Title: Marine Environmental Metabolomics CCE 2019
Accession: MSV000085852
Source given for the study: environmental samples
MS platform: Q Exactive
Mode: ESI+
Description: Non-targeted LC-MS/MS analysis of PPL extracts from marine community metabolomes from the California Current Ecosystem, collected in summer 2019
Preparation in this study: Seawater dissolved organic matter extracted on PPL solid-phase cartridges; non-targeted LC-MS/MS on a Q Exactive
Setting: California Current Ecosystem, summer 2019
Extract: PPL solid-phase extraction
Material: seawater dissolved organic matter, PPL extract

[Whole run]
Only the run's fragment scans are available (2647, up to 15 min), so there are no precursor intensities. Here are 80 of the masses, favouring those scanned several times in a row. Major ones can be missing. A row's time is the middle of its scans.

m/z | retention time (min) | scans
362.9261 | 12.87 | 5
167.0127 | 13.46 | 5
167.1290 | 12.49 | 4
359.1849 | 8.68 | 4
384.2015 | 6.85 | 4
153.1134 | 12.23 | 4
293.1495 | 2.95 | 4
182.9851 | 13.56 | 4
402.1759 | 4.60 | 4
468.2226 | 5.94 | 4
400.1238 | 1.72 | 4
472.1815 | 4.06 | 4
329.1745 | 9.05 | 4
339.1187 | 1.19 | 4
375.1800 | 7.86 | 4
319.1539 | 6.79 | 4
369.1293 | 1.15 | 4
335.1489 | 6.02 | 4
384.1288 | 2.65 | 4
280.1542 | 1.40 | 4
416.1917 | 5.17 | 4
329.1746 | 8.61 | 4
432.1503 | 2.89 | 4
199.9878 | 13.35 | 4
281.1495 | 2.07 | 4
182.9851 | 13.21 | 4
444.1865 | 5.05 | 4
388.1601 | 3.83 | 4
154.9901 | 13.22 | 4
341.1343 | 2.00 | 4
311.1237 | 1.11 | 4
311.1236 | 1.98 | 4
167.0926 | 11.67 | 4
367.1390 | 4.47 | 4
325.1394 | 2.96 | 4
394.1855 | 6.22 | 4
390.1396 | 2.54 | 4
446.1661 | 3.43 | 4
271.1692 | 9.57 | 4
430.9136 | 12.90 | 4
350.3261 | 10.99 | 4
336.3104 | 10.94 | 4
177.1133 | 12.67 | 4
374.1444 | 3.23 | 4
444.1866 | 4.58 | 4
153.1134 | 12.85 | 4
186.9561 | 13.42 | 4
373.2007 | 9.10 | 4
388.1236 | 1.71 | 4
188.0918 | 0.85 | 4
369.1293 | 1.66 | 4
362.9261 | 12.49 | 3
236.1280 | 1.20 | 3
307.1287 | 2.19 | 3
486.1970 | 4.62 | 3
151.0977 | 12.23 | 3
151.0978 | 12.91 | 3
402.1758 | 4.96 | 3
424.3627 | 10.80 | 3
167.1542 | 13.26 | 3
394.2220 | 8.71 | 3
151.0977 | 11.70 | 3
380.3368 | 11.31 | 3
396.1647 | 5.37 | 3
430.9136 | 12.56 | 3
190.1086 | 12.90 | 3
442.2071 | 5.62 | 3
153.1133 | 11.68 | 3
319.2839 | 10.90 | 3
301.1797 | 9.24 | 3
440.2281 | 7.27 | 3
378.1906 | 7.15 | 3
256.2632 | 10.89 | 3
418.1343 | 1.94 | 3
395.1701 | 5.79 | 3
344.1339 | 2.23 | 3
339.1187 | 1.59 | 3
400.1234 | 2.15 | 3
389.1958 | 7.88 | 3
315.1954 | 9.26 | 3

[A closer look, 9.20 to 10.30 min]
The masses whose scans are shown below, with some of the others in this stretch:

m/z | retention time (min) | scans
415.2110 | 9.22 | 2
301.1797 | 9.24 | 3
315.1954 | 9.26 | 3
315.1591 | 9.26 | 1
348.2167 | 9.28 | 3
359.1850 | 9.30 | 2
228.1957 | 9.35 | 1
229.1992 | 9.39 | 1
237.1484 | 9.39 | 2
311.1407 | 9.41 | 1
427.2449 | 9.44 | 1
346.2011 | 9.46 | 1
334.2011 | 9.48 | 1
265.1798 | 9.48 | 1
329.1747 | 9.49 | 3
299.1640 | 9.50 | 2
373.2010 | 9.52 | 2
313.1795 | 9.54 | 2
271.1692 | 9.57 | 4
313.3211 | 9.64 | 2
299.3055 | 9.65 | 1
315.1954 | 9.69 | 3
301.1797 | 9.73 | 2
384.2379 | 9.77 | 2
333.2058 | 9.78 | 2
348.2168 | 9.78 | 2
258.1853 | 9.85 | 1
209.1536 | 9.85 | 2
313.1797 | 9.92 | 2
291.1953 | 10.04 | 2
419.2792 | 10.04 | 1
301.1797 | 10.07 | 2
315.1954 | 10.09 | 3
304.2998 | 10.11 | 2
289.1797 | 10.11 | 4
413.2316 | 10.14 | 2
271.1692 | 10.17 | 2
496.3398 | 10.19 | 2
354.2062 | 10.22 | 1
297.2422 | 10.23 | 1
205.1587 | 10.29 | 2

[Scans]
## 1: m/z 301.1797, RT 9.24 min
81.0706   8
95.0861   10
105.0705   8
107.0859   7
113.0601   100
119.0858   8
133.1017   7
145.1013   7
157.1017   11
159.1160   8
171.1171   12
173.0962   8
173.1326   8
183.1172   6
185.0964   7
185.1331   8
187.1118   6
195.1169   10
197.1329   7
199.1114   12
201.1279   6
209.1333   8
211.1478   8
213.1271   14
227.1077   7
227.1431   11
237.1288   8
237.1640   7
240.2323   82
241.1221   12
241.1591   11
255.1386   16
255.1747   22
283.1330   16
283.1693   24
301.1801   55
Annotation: The ion is C19H25O3+. (p = 1.00)

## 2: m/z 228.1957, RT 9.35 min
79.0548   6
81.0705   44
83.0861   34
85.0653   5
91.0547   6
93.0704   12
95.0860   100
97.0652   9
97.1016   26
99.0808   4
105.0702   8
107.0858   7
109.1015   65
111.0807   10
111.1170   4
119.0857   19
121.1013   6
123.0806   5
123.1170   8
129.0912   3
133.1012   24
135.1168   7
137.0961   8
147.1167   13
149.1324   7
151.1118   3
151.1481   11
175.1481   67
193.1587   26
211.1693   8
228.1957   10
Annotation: The ion is C13H26NO2+. (p = 1.00) Class: Fatty Acyls.

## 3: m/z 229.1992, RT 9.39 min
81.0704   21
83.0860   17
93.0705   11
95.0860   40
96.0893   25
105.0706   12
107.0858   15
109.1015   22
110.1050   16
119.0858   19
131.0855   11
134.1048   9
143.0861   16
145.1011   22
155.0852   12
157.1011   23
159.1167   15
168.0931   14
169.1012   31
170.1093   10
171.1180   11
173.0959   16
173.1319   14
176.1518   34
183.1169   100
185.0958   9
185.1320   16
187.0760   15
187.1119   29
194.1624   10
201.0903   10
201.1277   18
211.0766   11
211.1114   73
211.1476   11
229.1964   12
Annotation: The ion is C13H26NO2+. What was isolated is the M+1 isotope of that ion.

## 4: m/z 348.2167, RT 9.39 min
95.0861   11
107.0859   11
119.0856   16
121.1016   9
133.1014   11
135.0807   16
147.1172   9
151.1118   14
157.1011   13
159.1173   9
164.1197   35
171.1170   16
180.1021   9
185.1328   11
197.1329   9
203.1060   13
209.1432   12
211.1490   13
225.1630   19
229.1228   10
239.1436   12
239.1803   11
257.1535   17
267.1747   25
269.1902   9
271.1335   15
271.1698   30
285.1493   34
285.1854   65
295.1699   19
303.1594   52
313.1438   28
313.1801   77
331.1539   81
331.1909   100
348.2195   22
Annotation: Fragments: 331.1909 C20H27O4+, 313.1801 C20H25O3+, 303.1594 C18H23O4+, 285.1854 C19H25O2+. Ion C20H30NO4+, likely [M+NH4]+ of C20H26O4; structure open. (p = 0.97)

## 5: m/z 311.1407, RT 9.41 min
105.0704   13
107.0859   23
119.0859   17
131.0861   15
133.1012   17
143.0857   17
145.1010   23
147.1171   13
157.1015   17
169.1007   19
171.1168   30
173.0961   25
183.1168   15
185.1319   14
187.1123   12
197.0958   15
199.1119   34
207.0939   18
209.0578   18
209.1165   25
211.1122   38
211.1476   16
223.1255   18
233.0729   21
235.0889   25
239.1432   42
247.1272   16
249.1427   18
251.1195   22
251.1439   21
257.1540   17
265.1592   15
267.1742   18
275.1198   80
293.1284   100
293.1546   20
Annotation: Best ion formula, uncertain: C17H24ClO3+. (p = 0.51)

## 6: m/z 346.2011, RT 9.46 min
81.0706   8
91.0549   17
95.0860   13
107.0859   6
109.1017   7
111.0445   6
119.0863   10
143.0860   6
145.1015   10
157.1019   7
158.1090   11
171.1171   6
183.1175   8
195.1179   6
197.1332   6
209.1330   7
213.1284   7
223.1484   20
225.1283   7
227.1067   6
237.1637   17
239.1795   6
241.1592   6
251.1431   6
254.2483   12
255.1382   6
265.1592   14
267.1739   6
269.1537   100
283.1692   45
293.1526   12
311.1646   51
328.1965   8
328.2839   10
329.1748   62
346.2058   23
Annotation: Assigned product ions: 329.1748 C20H25O4+, 269.1537 C18H21O2+. Ion C20H28NO4+, likely [M+NH4]+ of C20H24O4; structure open. (p = 0.95)

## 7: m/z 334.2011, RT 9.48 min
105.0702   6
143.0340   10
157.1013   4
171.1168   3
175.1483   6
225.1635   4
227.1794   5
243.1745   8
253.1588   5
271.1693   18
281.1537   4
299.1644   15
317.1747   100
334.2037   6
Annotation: Ion C19H28NO4+, likely [M+NH4]+ of C19H24O4; structure open. (p = 0.99)

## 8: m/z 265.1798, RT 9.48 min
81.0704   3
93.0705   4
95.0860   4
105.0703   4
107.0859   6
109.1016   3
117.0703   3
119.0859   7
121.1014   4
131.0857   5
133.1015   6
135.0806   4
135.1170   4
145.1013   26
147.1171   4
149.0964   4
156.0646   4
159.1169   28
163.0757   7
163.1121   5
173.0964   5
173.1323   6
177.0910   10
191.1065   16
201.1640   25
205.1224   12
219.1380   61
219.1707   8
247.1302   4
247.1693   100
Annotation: The ion is C16H25O3+. (p = 0.99)

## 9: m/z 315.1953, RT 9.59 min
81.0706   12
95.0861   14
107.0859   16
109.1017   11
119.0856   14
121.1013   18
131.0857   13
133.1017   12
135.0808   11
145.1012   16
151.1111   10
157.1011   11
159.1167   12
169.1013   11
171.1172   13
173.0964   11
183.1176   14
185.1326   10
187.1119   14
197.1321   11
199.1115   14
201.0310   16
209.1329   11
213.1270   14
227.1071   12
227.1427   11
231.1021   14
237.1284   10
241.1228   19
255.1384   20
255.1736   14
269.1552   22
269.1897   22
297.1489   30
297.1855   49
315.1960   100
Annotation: The ion is C20H27O3+. (p = 1.00)

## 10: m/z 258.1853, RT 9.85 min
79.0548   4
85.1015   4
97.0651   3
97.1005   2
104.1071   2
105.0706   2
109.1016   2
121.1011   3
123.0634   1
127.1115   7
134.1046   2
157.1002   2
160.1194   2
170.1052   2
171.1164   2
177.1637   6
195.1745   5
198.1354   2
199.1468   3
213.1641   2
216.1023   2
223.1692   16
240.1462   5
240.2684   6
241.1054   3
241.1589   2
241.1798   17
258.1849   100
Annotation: Precursor loses NH3 to 241.1589, CH3NO to 213.1641. Small ions: 121.1011 C9H13+, 109.1016 C8H13+, 97.0651 C6H9O+, 85.1015 C6H13+, 79.0548 C6H7+.

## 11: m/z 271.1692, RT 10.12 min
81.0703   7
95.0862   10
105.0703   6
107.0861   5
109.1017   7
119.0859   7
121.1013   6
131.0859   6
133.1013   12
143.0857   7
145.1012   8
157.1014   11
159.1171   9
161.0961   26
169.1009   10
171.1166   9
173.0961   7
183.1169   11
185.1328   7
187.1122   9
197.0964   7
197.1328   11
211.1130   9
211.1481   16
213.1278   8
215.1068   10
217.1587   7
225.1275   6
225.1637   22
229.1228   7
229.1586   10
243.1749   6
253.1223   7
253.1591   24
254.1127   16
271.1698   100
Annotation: The ion is C18H23O2+. (p = 1.00)

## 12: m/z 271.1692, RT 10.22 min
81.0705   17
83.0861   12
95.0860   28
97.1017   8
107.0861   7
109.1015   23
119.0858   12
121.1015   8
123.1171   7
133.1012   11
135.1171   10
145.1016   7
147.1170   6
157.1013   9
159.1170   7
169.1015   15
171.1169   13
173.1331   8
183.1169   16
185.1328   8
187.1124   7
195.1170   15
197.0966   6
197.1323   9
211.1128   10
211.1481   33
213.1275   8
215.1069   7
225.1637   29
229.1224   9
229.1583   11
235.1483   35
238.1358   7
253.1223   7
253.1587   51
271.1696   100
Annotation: Fragment formulas: 253.1587 C18H21O+, 235.1483 C18H19+, 225.1637 C17H21+, 211.1481 C16H19+. The ion is C18H23O2+. (p = 0.99)

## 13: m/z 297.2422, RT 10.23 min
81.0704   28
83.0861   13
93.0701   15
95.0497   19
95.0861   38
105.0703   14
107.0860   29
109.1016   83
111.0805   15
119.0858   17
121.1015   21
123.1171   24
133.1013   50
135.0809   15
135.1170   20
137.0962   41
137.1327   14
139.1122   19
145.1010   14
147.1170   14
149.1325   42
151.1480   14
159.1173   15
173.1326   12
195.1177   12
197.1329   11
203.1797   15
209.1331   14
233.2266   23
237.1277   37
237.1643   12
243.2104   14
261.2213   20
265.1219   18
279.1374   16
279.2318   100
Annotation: The ion is C18H33O3+. (p = 1.00)

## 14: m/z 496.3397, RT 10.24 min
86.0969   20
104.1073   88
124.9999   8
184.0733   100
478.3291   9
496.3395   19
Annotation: Lipid: LPC 16:0 (C24H50NO7P, [M+H]+).

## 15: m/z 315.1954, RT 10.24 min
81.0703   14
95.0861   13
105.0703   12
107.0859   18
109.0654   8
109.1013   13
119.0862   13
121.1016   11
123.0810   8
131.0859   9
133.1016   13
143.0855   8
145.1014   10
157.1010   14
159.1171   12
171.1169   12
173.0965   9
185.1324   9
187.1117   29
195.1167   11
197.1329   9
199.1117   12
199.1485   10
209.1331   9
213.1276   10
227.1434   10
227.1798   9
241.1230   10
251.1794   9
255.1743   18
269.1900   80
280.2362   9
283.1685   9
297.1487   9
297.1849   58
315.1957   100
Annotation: The ion is C20H27O3+. (p = 1.00)

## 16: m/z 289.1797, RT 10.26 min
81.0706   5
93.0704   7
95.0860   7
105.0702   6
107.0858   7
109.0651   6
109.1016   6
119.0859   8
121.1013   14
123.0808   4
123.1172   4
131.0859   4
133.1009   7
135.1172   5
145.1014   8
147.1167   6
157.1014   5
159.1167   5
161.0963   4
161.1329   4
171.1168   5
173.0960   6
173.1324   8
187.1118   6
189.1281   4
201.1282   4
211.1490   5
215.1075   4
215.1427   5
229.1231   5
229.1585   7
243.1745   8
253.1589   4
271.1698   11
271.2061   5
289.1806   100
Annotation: The ion is C18H25O3+. (p = 1.00)

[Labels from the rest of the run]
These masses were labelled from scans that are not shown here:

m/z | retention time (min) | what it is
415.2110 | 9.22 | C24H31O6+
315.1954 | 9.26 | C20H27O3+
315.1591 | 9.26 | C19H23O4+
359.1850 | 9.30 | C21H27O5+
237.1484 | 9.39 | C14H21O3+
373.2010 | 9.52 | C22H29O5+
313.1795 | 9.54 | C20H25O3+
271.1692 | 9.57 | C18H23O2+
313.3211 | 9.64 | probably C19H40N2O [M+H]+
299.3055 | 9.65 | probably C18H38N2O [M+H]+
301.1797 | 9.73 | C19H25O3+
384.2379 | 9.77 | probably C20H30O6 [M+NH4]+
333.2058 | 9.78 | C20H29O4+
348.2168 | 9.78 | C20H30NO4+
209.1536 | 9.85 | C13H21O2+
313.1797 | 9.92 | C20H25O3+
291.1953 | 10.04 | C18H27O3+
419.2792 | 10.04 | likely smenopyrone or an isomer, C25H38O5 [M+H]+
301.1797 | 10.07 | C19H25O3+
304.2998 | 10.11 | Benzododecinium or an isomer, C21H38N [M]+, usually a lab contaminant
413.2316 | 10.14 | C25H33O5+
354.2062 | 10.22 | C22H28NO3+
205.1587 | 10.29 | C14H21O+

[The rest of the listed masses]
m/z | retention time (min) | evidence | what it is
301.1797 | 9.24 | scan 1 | C19H25O3+
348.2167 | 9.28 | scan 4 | probably C20H26O4 [M+NH4]+
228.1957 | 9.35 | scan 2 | C13H26NO2+
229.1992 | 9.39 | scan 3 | perhaps an isotope peak of C13H26NO2+
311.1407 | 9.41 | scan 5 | tentatively C17H24ClO3+
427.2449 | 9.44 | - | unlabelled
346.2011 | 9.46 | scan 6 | probably C20H24O4 [M+NH4]+
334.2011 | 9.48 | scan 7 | probably C19H24O4 [M+NH4]+
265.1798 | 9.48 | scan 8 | C16H25O3+
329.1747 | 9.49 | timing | probably [M+H]+ of the molecule that gives 346.2011 (C20H24O4)
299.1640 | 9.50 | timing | probably [M+H-H2O]+ of the molecule that gives 334.2011 (C19H24O4)
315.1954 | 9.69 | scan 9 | C20H27O3+
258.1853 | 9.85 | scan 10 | unlabelled
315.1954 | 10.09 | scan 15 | C20H27O3+
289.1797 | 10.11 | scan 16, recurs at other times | C18H25O3+ (perhaps background, or a peak's tail)
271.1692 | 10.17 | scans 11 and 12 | C18H23O2+
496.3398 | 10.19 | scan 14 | LPC 16:0, C24H50NO7P [M+H]+
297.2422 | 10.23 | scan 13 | C18H33O3+

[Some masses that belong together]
- At 9.46 min, 2 masses probably come from one molecule, C20H24O4: 346.2011 [M+NH4]+ and 329.1747 [M+H]+.
- At 9.48 min, 2 masses probably come from one molecule, C19H24O4: 334.2011 [M+NH4]+ and 299.1640 [M+H-H2O]+.